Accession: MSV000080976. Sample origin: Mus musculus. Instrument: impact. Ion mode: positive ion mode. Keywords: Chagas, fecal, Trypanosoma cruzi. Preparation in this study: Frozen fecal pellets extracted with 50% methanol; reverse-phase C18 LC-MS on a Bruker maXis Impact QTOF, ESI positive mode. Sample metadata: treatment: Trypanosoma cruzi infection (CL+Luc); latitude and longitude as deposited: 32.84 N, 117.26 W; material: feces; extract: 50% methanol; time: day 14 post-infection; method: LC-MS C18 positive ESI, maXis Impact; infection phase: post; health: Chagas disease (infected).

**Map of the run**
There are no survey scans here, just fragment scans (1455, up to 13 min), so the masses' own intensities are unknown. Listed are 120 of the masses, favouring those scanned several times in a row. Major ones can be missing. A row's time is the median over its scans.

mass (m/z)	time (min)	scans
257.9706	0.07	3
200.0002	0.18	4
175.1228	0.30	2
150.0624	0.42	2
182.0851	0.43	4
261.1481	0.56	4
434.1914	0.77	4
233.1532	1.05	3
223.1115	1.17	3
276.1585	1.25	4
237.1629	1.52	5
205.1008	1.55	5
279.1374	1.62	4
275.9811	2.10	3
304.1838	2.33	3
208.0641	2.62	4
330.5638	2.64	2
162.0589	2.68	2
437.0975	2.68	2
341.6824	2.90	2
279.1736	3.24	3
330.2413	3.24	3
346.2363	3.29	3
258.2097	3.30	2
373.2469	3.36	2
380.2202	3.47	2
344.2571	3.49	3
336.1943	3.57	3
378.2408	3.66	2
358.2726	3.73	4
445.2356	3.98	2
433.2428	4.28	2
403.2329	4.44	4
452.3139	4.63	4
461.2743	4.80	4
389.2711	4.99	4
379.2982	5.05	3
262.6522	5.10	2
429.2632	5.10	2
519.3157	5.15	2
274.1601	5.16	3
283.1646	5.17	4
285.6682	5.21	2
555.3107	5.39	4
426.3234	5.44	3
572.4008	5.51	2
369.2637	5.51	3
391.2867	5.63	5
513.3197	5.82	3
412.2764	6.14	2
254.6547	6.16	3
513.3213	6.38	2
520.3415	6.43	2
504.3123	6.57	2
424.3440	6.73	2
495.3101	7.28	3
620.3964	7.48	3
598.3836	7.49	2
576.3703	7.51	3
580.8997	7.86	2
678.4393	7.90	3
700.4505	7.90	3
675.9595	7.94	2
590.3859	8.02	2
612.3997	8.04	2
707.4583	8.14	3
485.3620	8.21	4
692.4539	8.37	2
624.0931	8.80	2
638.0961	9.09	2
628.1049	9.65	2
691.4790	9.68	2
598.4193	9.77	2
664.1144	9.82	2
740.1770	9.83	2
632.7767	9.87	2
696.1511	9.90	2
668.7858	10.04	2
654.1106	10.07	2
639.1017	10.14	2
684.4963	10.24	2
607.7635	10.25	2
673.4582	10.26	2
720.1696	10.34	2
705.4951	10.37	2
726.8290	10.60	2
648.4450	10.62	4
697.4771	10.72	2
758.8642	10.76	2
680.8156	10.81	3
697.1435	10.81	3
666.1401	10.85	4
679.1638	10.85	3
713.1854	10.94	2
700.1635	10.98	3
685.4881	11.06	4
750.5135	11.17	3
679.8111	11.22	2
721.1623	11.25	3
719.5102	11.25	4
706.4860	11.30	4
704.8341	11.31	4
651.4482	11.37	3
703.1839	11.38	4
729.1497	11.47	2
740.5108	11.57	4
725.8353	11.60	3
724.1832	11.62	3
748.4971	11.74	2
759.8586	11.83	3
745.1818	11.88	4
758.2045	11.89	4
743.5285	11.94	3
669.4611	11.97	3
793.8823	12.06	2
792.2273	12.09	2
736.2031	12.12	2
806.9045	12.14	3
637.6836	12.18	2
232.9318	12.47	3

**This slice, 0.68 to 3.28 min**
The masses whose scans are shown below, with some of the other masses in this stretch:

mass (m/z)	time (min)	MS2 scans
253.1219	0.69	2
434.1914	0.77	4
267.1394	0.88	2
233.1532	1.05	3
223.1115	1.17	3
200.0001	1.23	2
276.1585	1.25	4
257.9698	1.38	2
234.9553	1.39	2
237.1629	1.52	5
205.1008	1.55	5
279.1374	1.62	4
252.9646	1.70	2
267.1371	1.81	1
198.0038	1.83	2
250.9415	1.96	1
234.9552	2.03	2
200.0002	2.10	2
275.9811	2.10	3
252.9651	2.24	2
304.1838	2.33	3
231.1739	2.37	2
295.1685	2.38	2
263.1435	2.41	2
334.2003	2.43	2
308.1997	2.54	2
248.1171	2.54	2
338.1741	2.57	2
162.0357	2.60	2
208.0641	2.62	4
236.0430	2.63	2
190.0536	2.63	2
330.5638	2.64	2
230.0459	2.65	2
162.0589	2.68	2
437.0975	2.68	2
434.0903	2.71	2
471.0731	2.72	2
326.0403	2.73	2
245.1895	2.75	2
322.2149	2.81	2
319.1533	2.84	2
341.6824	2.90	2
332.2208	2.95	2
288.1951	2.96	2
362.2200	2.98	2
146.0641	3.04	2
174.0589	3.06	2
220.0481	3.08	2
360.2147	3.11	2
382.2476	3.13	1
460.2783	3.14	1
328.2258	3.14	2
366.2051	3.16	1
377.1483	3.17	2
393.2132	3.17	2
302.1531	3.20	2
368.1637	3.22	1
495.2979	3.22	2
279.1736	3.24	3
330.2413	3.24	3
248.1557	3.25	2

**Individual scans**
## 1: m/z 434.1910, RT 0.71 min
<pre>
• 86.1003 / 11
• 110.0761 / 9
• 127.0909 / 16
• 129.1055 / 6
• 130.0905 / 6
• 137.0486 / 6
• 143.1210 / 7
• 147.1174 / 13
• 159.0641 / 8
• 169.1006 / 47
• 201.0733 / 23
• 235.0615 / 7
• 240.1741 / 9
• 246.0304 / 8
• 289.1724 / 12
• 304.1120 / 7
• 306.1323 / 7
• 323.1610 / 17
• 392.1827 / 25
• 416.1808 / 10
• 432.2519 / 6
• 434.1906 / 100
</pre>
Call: C17H32N5O4S2+; most likely C17H31N5O4S2 as [M+H]+. No structure assigned. A better scan would help confirm this. (p = 0.78).
Assigned peaks:
  434.1906 precursor
  416.1808 C17H30N5O3S2+ (H2O lost)
  392.1827 C15H30N5O3S2+ (C2H2O lost)
  323.1610 C12H27N4O2S2+ (C5H5NO2 lost)
  289.1724 C12H25N4O2S+ (C5H7NO2S lost)
  246.0304 C6H8N5O4S+ (C11H24S lost)
  240.1741 C12H22N3O2+ (C5H10N2O2S2 lost)
  169.1006 C13H13+
  147.1174 C11H15+

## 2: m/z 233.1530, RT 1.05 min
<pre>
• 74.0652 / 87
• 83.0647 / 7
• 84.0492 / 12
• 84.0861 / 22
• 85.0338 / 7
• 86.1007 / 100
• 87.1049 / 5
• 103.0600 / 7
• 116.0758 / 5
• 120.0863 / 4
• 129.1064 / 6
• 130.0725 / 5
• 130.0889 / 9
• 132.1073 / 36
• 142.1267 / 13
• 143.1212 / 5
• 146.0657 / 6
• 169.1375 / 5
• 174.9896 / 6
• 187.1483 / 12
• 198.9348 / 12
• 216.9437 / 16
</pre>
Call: Ion formula probably C10H21N2O4+. A better scan would help confirm this. Some main peaks are unassigned, so the spectrum may be mixed.

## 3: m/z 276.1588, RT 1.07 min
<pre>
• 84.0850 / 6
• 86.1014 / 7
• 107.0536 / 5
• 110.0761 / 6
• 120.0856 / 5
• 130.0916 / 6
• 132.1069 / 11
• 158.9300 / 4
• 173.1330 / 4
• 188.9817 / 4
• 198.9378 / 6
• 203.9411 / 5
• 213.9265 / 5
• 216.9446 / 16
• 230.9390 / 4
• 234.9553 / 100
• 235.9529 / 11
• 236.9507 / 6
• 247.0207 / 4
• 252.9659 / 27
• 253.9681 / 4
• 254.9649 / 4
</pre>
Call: Ion formula probably C11H22N3O5+. The call may need more than this one scan. Some main peaks are unassigned, so the spectrum may be mixed.

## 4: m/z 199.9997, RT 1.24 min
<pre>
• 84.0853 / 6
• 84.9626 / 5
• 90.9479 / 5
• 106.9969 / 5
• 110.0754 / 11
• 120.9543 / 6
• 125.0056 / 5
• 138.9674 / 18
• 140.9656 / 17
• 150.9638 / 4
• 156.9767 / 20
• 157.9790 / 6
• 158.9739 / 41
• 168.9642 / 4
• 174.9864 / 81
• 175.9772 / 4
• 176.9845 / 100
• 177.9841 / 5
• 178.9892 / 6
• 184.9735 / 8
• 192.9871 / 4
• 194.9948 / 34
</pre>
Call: Likely inorganic or metal-containing ion. (p = 0.80)

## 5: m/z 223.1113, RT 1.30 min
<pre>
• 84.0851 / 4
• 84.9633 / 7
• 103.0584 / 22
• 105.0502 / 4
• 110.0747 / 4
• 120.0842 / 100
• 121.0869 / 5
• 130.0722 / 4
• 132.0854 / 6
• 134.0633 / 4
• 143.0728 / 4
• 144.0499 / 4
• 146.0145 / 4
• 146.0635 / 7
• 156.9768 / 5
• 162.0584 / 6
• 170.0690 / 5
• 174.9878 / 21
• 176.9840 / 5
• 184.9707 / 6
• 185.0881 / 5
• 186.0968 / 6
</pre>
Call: Candidate ion formulas, none certain: C8H19N2O3S+ 0.16. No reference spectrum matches.

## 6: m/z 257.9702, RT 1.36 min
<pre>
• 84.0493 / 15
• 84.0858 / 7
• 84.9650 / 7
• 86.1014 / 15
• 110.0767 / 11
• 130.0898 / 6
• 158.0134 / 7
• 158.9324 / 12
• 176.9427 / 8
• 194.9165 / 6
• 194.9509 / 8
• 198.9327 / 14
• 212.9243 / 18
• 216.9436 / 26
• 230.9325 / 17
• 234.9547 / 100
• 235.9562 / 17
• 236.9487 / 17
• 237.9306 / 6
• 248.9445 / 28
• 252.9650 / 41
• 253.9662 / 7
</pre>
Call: Likely inorganic or metal-containing ion. (p = 0.80)

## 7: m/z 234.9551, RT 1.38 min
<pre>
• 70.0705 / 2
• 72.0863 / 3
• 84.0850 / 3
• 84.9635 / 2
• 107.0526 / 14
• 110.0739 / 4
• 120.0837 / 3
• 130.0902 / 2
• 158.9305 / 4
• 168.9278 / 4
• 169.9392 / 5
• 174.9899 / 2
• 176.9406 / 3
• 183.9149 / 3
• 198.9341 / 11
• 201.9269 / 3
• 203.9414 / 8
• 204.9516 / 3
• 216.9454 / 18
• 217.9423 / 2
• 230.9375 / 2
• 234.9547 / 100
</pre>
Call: Likely inorganic or metal-containing ion. (p = 0.80)

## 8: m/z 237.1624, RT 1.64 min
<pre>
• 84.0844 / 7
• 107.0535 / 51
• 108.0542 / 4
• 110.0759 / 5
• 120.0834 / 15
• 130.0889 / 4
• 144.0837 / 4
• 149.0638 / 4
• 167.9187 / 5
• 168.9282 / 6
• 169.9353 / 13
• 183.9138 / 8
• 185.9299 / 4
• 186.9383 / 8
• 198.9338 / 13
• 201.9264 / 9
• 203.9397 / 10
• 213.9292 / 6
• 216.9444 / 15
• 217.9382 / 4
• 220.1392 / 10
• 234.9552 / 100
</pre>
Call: Ion formula probably C13H21N2O2+. The call may need more than this one scan. Some main peaks are unassigned, so the spectrum may be mixed.

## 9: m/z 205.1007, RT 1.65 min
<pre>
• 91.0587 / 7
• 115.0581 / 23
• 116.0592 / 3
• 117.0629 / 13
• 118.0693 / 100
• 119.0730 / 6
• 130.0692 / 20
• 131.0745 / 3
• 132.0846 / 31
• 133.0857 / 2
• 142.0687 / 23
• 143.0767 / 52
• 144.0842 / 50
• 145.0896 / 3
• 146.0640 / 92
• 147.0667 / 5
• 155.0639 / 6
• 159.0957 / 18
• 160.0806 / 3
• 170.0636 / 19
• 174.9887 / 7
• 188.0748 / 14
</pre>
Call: C11H13N2O2+; most likely C11H12N2O2 as [M+H]+. No structure assigned. Some main peaks are unassigned, so the spectrum may be mixed.

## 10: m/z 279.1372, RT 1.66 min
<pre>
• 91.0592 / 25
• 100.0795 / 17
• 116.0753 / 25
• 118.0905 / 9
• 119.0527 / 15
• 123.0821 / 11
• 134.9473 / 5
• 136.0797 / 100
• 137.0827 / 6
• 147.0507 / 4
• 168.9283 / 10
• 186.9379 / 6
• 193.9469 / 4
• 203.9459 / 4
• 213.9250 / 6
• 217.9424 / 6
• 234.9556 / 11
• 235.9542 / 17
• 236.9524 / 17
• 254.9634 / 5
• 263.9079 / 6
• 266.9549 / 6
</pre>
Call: Ion formula probably C14H19N2O4+. A better scan would help confirm this. Some main peaks are unassigned, so the spectrum may be mixed.

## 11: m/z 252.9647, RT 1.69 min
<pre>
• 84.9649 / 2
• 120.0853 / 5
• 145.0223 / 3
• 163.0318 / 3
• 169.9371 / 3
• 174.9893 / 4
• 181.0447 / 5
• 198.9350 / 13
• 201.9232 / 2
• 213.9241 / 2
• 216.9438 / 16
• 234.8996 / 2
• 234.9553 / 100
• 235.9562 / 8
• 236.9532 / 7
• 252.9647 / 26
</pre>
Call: Likely inorganic or metal-containing ion. (p = 0.80)

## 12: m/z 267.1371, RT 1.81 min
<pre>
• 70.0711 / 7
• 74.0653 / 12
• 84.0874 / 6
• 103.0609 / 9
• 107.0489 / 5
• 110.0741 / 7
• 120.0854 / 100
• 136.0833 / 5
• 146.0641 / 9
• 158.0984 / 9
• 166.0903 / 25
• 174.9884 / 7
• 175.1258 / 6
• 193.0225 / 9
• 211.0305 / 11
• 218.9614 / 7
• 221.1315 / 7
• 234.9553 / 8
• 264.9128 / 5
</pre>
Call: The ion is C13H19N2O4+. Some main peaks are unassigned, so the spectrum may be mixed.

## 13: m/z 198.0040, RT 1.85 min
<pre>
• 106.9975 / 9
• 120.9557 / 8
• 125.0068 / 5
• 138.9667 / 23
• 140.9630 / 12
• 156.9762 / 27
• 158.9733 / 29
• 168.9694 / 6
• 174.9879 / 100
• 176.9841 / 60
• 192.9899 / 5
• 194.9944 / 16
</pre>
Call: Likely inorganic or metal-containing ion. (p = 0.80)

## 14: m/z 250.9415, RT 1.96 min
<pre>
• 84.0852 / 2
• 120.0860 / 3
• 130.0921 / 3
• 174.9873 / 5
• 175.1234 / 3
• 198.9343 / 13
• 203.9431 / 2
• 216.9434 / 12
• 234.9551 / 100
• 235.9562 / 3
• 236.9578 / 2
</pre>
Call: Likely inorganic or metal-containing ion. (p = 0.80)

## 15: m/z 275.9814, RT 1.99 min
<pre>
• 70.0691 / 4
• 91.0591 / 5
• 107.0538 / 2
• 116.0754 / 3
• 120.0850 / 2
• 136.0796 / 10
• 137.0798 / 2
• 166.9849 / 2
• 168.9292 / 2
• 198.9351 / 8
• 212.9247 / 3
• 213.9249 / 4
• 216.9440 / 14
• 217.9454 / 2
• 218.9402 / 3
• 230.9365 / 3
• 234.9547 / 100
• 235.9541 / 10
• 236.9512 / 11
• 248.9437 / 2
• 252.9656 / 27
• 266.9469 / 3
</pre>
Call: Likely inorganic or metal-containing ion. (p = 0.80)

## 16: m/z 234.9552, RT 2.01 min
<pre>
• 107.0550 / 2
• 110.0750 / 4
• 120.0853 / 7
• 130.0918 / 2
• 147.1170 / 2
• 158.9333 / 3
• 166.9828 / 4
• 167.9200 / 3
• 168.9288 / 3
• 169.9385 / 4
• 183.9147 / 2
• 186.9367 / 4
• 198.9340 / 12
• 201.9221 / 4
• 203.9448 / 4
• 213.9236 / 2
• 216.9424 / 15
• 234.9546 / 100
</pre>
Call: Likely inorganic or metal-containing ion. (p = 0.80)

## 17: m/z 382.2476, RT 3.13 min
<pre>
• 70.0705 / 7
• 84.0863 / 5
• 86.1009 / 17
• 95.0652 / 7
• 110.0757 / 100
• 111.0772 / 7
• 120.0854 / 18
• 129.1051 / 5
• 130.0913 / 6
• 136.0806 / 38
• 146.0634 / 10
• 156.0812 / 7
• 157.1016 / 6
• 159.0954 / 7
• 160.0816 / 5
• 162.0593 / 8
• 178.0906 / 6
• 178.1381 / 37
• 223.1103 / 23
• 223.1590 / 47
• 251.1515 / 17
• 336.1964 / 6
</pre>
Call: Ion formula probably C18H32N5O4+. A better scan would help confirm this. Some main peaks are unassigned, so the spectrum may be mixed.

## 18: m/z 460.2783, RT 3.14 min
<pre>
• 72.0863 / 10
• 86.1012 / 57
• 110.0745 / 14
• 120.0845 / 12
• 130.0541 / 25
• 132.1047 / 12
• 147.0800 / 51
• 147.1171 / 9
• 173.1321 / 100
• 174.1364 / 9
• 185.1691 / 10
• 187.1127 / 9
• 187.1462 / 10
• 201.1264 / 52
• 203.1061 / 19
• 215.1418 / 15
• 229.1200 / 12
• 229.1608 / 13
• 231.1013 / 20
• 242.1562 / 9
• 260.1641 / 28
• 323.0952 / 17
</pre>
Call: C20H38N5O7+; most likely C20H37N5O7 as [M+H]+. No structure assigned. (p = 0.89).
Assigned peaks:
  260.1641 C11H22N3O4+
  242.1562 C16H20NO+
  229.1608 C16H21O+
  229.1200 C10H17N2O4+
  215.1418 C10H19N2O3+
  187.1462 C9H19N2O2+
  187.1127 C13H15O+
  173.1321 C13H17+
  147.1171 C11H15+

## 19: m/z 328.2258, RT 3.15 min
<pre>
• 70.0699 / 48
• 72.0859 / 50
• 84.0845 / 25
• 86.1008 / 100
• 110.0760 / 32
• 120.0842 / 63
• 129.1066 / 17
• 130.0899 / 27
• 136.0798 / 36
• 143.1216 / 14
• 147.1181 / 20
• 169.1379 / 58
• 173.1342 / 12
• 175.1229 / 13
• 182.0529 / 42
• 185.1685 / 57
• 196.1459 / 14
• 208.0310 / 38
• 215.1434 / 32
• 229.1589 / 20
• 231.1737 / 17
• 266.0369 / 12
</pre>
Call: Ion formula probably C16H30N3O4+. A better scan would help confirm this. Some main peaks are unassigned, so the spectrum may be mixed.

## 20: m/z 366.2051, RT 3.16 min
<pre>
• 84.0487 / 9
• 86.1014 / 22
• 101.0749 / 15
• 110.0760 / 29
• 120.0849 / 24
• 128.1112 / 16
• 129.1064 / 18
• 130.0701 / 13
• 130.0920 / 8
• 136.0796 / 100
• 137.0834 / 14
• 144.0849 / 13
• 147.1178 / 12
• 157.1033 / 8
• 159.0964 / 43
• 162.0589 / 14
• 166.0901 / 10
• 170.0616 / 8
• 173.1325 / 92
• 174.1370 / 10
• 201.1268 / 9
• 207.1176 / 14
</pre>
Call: Ion formula probably C18H28N3O5+. A better scan would help confirm this. Some main peaks are unassigned, so the spectrum may be mixed.

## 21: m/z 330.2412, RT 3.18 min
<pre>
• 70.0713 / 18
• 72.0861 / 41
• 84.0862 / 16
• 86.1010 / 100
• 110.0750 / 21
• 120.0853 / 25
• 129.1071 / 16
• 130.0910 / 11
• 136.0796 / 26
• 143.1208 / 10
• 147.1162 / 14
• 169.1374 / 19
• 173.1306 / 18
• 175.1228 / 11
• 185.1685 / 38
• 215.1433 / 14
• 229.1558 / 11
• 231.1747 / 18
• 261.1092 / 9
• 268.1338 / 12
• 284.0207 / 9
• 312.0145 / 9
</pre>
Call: Ion formula probably C16H32N3O4+. A better scan would help confirm this. Some main peaks are unassigned, so the spectrum may be mixed.

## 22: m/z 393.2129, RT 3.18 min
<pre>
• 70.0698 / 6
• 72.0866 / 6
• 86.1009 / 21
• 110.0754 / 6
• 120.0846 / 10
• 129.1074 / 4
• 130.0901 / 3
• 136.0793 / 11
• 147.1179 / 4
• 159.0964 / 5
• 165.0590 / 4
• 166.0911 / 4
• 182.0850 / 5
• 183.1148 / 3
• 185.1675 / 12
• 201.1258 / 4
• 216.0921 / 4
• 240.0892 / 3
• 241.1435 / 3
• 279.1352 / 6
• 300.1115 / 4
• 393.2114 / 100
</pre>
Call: Ion formula probably C19H29N4O5+. This ion alone may not settle the call.

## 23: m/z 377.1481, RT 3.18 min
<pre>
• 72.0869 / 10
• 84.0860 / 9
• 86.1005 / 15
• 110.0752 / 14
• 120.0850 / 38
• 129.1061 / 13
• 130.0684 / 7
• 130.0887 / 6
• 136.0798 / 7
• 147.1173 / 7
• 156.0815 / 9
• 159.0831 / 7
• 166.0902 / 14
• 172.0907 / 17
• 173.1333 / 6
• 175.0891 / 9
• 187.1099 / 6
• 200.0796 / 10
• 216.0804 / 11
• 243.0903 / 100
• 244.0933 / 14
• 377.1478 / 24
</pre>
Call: Tentatively Riboflavin, Cc1cc2nc3c(=O)[nH]c(=O)nc-3n(CC(O)C(O)C(O)CO)c2cc1C (C17H20N4O6, [M+H]+). (p = 0.54). Class: Pteridines and derivatives. A better scan would help confirm this.
Assigned peaks:
  377.1478 precursor
  187.1099 C8H15N2O3+ (C9H6N2O3 lost)
  175.0891 C10H11N2O+
  173.1333 C13H17+
  159.0831 C11H11O+
  156.0815 C11H10N+
  147.1173 C11H15+
  130.0887 C6H12NO2+
Candidates for C17H20N4O6 [M+H]+, with the chance of each:
  Riboflavin, Cc1cc2nc3c(=O)[nH]c(=O)nc-3n(CC(O)C(O)C(O)CO)c2cc1C (0.54)
  Cc1ccc2c(nc3c(=O)[nH]c(=O)nc-3n2CC(O)C(O)C(O)CO)c1C (0.09)
  Cc1cc2nc3[nH]c(=O)n(CC(O)C(O)C(O)CO)c(=O)c3nc2cc1C (0.03)
  other (0.34)

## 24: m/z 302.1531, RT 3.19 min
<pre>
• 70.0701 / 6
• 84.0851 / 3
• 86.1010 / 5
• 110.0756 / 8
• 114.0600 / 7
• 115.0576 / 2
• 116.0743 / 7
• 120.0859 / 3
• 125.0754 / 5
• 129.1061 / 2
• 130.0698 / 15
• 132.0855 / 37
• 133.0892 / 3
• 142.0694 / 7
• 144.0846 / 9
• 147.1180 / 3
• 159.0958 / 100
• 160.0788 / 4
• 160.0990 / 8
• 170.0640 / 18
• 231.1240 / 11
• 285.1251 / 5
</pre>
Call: Ion formula probably C16H20N3O3+. A better scan would help confirm this. Some main peaks are unassigned, so the spectrum may be mixed.

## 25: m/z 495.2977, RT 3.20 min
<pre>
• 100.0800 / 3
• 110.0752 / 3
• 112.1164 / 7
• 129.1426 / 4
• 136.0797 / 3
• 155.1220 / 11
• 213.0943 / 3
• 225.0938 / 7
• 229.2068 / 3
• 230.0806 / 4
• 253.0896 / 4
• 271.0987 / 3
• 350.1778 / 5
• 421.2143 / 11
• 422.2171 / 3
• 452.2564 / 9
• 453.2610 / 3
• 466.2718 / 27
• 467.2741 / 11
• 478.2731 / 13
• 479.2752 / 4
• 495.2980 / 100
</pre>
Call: C28H39N4O4+; most likely C28H38N4O4 as [M+H]+. No structure assigned. (p = 0.77).
Assigned peaks:
  495.2980 precursor
  478.2731 C28H36N3O4+ (NH3 lost)
  466.2718 C27H36N3O4+ (CH3N lost)
  452.2564 C26H34N3O4+ (C2H5N lost)
  421.2143 C25H29N2O4+ (C3H10N2 lost)
  350.1778 C22H24NO3+ (C6H15N3O lost)
  230.0806 C13H12NO3+
  225.0938 C15H13O2+
  213.0943 C14H13O2+
Candidates for C28H38N4O4 [M+H]+, with the chance of each:
  O=C1CC2NCCCNCCCCN(CCCN1)C(=O)CCc1ccc(O)c(c1)Oc1ccc2cc1 (in silico) (0.17)
  other (0.83)

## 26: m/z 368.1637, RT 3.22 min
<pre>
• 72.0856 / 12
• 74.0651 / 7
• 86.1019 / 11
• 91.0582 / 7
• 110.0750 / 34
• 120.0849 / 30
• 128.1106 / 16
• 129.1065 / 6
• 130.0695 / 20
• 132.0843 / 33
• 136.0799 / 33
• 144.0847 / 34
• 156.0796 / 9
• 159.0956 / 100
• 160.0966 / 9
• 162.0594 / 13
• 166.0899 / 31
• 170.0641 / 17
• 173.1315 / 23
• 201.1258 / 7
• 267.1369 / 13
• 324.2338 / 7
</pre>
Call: Ion formula probably C20H22N3O4+. A better scan would help confirm this. Some main peaks are unassigned, so the spectrum may be mixed.

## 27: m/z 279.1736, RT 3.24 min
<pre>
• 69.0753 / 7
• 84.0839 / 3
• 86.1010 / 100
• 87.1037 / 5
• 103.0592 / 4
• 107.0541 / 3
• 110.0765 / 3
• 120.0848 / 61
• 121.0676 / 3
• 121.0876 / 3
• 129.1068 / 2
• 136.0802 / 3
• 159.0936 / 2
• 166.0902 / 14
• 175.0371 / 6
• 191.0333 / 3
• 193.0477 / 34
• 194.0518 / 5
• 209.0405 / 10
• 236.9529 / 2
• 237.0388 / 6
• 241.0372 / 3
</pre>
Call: Ion formula probably C15H23N2O3+. A better scan would help confirm this. Some main peaks are unassigned, so the spectrum may be mixed.

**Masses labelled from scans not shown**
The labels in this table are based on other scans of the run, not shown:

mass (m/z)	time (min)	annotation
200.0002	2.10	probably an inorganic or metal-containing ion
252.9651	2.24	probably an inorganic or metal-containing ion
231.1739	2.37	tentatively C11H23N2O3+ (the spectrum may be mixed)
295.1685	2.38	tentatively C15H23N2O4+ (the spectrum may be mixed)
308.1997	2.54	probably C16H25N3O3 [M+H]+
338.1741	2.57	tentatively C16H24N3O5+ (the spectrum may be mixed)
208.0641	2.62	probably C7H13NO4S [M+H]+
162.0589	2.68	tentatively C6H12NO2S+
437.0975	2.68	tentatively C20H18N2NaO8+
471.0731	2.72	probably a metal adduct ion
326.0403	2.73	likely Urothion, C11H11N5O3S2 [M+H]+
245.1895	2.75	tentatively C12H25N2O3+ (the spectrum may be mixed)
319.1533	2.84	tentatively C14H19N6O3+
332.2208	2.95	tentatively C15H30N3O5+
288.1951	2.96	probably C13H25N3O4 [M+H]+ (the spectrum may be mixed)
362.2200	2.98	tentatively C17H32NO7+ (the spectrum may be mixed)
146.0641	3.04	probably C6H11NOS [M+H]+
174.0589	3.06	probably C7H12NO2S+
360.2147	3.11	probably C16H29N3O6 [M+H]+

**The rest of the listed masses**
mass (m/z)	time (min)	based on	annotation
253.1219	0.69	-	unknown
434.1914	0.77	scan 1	probably C17H31N5O4S2 [M+H]+
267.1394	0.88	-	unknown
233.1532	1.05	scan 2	tentatively C10H21N2O4+ (the spectrum may be mixed)
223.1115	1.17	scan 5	unknown
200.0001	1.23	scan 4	probably an inorganic or metal-containing ion
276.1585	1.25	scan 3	tentatively C11H22N3O5+ (the spectrum may be mixed)
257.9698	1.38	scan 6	probably an inorganic or metal-containing ion
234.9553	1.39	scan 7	probably an inorganic or metal-containing ion
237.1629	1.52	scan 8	tentatively C13H21N2O2+ (the spectrum may be mixed)
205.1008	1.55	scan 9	probably C11H12N2O2 [M+H]+ (the spectrum may be mixed)
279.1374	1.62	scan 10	tentatively C14H19N2O4+ (the spectrum may be mixed)
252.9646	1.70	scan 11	probably an inorganic or metal-containing ion
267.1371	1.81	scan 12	probably C13H19N2O4+ (the spectrum may be mixed)
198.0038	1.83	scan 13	probably an inorganic or metal-containing ion
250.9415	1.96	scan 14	probably an inorganic or metal-containing ion
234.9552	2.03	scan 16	probably an inorganic or metal-containing ion
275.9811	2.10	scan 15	probably an inorganic or metal-containing ion
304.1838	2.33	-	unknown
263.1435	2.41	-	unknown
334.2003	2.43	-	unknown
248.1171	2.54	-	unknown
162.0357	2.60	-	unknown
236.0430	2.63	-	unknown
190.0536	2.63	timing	probably [M+H-H2O]+ of the molecule that gives 208.0641 (C7H13NO4S)
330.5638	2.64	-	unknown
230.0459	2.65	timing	probably [M+Na]+ of the molecule that gives 208.0641 (C7H13NO4S)
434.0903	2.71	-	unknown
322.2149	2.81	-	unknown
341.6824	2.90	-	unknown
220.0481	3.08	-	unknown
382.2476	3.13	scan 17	tentatively C18H32N5O4+ (the spectrum may be mixed)
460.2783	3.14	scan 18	probably C20H37N5O7 [M+H]+
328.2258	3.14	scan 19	tentatively C16H30N3O4+ (the spectrum may be mixed)
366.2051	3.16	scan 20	tentatively C18H28N3O5+ (the spectrum may be mixed)
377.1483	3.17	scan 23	tentatively Riboflavin, C17H20N4O6 [M+H]+
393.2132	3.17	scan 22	tentatively C19H29N4O5+
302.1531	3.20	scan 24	tentatively C16H20N3O3+ (the spectrum may be mixed)
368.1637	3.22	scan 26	tentatively C20H22N3O4+ (the spectrum may be mixed)
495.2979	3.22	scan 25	probably C28H38N4O4 [M+H]+
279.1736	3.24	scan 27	tentatively C15H23N2O3+ (the spectrum may be mixed)
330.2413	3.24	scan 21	tentatively C16H32N3O4+ (the spectrum may be mixed)
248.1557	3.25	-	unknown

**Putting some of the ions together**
- At 2.62 min, 3 masses probably come from one molecule, C7H13NO4S: 208.0641 [M+H]+, 230.0459 [M+Na]+ and 190.0536 [M+H-H2O]+.